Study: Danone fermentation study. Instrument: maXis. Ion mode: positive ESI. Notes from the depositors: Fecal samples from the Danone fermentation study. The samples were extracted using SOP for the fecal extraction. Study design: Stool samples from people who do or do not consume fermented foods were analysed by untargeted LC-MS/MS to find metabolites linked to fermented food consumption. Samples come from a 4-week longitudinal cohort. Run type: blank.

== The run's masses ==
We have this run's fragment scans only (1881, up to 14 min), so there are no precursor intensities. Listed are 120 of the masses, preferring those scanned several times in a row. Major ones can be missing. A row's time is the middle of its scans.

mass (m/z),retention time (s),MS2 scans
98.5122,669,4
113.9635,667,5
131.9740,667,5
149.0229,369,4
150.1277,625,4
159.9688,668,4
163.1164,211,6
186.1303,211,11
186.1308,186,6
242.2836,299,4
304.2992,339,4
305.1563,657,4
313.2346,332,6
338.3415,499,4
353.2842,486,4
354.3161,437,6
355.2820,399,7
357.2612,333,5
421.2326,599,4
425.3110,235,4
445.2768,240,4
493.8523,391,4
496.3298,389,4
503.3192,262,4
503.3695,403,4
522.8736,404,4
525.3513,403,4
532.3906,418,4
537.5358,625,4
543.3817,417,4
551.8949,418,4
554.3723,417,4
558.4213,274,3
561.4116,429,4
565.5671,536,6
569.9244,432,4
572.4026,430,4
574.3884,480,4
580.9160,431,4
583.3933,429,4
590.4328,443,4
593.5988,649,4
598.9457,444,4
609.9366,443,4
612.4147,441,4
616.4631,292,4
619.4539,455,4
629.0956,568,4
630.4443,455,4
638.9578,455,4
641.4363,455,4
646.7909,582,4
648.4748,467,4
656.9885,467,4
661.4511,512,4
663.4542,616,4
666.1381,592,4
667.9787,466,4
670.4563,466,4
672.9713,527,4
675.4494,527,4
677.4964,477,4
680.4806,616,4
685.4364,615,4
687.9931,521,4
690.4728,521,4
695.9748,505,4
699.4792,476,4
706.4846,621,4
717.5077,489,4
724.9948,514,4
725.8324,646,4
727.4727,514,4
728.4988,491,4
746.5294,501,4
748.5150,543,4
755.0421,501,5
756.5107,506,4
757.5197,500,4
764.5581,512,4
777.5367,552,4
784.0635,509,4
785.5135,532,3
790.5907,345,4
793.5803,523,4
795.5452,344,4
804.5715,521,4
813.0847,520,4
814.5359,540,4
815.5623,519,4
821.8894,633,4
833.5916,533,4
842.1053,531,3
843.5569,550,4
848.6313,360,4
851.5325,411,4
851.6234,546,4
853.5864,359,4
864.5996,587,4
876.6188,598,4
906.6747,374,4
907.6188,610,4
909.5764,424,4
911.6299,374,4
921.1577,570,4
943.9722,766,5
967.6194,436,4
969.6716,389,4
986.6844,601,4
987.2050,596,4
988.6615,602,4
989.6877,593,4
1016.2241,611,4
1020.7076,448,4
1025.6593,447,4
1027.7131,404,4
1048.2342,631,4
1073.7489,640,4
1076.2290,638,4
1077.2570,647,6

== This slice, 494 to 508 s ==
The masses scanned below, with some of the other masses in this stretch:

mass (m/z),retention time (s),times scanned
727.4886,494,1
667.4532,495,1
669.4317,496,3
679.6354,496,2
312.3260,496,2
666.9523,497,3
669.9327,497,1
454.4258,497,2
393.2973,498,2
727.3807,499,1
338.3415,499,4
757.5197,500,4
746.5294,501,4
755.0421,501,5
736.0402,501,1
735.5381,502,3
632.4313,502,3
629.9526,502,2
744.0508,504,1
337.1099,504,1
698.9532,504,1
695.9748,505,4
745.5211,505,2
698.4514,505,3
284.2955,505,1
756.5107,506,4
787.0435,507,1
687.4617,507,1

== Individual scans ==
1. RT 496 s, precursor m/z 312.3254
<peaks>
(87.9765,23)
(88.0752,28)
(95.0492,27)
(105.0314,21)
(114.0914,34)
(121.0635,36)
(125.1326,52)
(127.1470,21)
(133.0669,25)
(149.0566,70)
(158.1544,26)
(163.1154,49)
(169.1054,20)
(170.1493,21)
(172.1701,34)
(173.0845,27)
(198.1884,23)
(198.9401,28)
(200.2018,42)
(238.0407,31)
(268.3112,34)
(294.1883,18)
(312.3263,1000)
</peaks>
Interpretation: Best ion formula, uncertain: C20H42NO+. This scan alone may not settle the call.

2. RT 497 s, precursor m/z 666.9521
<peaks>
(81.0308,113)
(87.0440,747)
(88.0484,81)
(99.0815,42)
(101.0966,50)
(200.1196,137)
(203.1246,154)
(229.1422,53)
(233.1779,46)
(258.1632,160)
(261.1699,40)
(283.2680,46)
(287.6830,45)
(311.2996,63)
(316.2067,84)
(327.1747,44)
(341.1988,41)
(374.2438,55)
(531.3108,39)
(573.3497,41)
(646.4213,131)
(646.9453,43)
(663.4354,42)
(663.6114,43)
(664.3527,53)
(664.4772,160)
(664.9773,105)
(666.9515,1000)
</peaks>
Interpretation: Low-mass fragments fit 101.0966 C6H13O+, 87.0440 C4H7O2+. No confident formula. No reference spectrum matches.

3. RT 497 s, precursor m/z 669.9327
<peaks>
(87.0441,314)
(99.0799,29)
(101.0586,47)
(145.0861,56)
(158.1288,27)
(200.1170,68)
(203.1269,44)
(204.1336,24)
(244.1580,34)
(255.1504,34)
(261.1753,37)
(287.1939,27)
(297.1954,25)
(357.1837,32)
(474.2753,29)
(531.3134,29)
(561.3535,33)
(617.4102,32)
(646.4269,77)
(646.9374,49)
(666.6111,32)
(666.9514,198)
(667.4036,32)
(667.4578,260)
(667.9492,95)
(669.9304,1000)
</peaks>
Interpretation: Low-mass fragments fit 145.0861 C7H13O3+, 87.0441 C4H7O2+. No confident formula. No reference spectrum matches.

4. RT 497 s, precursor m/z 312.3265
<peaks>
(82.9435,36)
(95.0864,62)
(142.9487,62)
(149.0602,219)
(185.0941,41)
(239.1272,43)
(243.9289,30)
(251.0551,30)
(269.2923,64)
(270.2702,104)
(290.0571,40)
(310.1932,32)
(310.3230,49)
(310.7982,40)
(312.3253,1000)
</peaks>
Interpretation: Best ion formula, uncertain: C20H42NO+. This scan alone may not settle the call.

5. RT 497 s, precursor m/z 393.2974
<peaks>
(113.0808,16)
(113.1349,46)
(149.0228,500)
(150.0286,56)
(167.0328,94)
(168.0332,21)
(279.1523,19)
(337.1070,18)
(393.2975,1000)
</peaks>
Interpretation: Best ion formula, uncertain: C24H41O4+. This scan alone may not settle the call.
Fragment ions:
  393.2975 = C24H41O4+ (precursor)
  167.0328 = C8H7O4+
  149.0228 = C8H5O3+

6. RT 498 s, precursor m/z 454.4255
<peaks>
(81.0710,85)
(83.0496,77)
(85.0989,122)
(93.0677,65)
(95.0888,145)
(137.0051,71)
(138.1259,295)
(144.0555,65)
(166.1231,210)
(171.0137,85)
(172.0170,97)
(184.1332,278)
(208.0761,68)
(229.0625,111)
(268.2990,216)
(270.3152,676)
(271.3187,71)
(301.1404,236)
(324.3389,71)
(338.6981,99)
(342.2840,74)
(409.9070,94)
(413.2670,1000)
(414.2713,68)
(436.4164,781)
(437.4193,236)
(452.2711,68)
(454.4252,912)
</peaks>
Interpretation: Composition C28H56NO3+; not identified further.
Fragment ions:
  454.4252 = C28H56NO3+ (precursor)
  436.4164 = C28H54NO2+ loss of H2O
  270.3152 = C18H40N+
  268.2990 = C18H38N+
  184.1332 = C10H18NO2+
  166.1231 = C10H16NO+
  83.0496 = C5H7O+
Candidates for C28H55NO3 [M+H]+, with the chance of each:
  10-(octadecylamino)-10-oxodecanoic acid, CCCCCCCCCCCCCCCCCCNC(=O)CCCCCCCCC(=O)O (0.12)
  something else (0.88)

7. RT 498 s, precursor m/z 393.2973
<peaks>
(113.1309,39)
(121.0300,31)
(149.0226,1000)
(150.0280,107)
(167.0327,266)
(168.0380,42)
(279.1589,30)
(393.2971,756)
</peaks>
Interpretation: Best ion formula, uncertain: C24H41O4+. This scan alone may not settle the call.
Fragment ions:
  393.2971 = C24H41O4+ (precursor)
  167.0327 = C8H7O4+
  149.0226 = C8H5O3+

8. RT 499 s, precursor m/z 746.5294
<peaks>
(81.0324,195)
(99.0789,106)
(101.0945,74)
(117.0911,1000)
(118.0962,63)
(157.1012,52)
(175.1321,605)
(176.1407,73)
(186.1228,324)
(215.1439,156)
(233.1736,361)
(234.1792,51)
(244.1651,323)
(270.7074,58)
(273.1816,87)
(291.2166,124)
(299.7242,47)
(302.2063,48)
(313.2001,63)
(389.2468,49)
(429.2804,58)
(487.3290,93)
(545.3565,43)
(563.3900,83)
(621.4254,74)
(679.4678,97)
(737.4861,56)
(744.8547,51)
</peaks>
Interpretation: Low-mass fragments fit 157.1012 C12H13+, 117.0911 C6H13O2+. No confident formula. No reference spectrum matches.

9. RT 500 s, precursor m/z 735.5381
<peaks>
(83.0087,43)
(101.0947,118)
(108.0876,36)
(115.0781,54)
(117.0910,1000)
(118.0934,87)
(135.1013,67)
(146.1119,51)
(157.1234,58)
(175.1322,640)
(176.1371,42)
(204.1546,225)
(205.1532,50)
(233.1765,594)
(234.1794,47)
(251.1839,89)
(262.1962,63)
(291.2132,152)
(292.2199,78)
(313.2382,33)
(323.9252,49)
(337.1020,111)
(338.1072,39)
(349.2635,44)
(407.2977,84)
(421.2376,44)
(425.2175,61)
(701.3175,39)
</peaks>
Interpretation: Low-mass fragments fit 135.1013 C6H15O3+, 117.0910 C6H13O2+. No confident formula. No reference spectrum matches.

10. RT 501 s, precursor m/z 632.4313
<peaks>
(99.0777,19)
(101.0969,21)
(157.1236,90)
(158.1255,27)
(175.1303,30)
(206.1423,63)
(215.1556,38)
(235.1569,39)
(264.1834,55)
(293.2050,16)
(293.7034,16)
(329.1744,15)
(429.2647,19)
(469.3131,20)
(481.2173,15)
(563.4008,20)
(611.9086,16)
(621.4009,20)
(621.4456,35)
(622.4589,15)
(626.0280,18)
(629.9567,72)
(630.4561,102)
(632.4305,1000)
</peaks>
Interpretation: Best ion formula, uncertain: C33H63NO8P+. This scan alone may not settle the call.

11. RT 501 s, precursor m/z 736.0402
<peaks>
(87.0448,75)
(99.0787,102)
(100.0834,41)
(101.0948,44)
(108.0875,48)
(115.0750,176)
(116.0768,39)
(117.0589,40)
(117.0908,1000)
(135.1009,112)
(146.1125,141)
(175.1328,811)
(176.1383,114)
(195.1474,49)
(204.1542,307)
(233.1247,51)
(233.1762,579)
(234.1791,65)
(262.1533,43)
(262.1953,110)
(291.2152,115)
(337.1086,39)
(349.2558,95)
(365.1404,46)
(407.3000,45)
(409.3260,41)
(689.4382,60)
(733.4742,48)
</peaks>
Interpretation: Low-mass fragments fit 135.1009 C6H15O3+, 87.0448 C4H7O2+. No confident formula. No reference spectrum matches.

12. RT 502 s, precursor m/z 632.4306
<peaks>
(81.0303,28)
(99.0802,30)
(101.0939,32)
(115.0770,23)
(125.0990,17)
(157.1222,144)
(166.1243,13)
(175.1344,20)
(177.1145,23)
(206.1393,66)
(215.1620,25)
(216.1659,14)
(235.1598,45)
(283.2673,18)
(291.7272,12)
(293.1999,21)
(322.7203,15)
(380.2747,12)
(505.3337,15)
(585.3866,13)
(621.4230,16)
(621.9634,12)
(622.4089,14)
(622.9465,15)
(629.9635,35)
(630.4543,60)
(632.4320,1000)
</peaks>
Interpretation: Best ion formula, uncertain: C33H63NO8P+. This scan alone may not settle the call.
Fragment ions:
  632.4320 = C33H63NO8P+ (precursor)
  206.1393 = C9H20NO4+
  175.1344 = C12H17N+•
  157.1222 = C9H17O2+
  99.0802 = C6H11O+
Candidates for C33H62NO8P [M+H]+, with the chance of each:
  CCCCC=CCCCCCCCC(=O)NCCOP(=O)(O)OCC(O)COC(=O)CCCCCCCC=CCCCC (0.11)
  CCCCCC=CCC=CCCCCCCCCCCCC(=O)NCCOP(=O)(O)OCC(O)COC(=O)CCCCC (0.04)
  something else (0.85)

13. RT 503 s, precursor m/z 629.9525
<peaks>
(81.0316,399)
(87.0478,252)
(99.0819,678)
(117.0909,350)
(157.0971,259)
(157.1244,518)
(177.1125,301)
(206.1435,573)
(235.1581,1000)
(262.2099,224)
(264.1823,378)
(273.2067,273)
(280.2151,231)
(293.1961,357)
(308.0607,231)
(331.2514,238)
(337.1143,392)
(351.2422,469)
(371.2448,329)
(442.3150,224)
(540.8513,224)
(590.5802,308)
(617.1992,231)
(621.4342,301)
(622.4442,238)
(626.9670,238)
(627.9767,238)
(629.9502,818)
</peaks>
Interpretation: Low-mass fragments fit 157.0971 C7H13N2O2+, 117.0909 C6H13O2+. No confident formula. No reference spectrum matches.

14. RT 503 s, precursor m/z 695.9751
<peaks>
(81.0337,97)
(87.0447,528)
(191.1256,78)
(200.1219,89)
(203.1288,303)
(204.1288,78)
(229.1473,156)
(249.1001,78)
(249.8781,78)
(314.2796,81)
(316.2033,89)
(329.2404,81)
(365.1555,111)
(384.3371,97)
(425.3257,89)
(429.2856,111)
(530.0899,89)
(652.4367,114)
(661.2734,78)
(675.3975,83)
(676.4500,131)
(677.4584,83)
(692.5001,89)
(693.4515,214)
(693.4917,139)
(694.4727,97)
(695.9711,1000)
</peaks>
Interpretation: Low-mass fragments fit 87.0447 C4H7O2+, 81.0337 C5H5O+. No confident formula. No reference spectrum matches.

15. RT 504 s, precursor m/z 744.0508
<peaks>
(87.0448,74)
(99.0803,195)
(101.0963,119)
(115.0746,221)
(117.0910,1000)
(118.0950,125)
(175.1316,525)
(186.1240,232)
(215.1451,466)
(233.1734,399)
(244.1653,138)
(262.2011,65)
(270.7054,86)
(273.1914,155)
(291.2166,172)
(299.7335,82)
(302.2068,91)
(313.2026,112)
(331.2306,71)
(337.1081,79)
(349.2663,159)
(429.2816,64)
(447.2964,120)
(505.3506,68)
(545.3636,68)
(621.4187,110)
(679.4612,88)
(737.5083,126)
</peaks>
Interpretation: Low-mass fragments fit 117.0910 C6H13O2+, 101.0963 C6H13O+, 87.0448 C4H7O2+. No confident formula. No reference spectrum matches.

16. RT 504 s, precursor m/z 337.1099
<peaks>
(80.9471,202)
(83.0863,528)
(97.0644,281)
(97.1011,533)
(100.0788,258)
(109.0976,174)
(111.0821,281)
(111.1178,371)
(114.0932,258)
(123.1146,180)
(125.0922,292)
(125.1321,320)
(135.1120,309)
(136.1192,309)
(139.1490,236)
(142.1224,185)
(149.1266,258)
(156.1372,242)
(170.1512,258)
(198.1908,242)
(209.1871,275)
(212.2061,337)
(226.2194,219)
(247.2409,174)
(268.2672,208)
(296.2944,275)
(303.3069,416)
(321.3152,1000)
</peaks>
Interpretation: Low-mass fragments fit 135.1120 C5H15N2O2+, 125.1321 C9H17+, 97.1011 C7H13+, 83.0863 C6H11+. No confident formula. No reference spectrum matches.

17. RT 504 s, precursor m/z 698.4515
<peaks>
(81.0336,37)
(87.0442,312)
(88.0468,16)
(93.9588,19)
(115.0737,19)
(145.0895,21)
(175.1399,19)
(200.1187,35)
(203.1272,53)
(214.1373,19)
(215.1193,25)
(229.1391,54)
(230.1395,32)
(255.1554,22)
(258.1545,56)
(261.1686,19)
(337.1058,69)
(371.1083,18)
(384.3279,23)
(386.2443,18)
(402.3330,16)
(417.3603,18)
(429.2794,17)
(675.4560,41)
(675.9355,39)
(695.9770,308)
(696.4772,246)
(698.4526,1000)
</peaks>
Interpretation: Low-mass fragments fit 87.0442 C4H7O2+, 81.0336 C5H5O+. No confident formula. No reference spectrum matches.

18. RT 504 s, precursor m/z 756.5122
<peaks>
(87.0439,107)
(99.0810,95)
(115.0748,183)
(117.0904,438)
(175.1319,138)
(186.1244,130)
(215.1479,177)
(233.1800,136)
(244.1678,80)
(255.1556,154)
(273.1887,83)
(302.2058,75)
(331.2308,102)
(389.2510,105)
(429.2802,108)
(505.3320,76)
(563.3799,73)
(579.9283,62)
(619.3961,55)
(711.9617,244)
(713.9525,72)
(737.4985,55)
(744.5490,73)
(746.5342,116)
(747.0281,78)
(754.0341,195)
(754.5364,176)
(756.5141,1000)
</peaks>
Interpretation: Best ion formula, uncertain: C41H75NO9P+. This scan alone may not settle the call.

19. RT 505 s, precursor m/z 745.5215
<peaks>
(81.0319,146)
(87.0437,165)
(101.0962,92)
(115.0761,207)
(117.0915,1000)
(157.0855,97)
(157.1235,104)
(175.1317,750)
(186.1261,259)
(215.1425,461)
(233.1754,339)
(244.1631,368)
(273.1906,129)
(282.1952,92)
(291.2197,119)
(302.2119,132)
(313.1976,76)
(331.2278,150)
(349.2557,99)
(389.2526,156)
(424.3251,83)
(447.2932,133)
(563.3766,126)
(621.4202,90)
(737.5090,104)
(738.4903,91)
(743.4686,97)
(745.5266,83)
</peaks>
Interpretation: Low-mass fragments fit 117.0915 C6H13O2+, 115.0761 C6H11O2+, 101.0962 C6H13O+, 87.0437 C4H7O2+. No confident formula. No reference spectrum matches.

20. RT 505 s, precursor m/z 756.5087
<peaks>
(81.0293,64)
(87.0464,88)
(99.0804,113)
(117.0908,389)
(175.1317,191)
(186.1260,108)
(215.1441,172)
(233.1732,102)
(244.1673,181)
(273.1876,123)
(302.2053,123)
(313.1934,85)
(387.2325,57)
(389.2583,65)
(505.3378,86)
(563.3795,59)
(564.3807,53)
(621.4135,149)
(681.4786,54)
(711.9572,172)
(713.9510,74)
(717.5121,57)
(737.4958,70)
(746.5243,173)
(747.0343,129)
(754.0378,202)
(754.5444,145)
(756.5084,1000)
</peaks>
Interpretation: Mass differences fit C2H5NO2 to 681.4786. Low-mass fragments fit 99.0804 C6H11O+. No confident formula. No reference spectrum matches.

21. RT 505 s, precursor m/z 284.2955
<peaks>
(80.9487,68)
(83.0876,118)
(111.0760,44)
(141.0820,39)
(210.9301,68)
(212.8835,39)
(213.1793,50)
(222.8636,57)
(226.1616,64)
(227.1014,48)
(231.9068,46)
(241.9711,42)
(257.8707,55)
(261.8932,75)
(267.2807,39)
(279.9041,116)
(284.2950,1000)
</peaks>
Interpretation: Best ion formula, uncertain: C18H38NO+. This scan alone may not settle the call.

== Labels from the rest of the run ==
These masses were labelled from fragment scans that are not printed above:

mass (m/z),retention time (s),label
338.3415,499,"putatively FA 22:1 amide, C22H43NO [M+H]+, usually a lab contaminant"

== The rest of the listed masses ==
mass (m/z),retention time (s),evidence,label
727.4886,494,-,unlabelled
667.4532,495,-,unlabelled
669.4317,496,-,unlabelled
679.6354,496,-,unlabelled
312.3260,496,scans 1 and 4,tentatively C20H42NO+
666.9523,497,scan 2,unlabelled
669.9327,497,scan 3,unlabelled
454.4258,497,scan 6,C28H56NO3+
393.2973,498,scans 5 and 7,tentatively C24H41O4+
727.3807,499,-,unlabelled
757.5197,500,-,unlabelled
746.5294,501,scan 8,unlabelled
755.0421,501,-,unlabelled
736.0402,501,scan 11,unlabelled
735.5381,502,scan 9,unlabelled
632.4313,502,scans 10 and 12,tentatively C33H63NO8P+
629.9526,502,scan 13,unlabelled
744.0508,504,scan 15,unlabelled
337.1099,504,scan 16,unlabelled
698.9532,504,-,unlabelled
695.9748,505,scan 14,unlabelled
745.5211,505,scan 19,unlabelled
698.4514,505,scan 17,unlabelled
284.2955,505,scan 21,tentatively C18H38NO+
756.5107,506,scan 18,tentatively C41H75NO9P+
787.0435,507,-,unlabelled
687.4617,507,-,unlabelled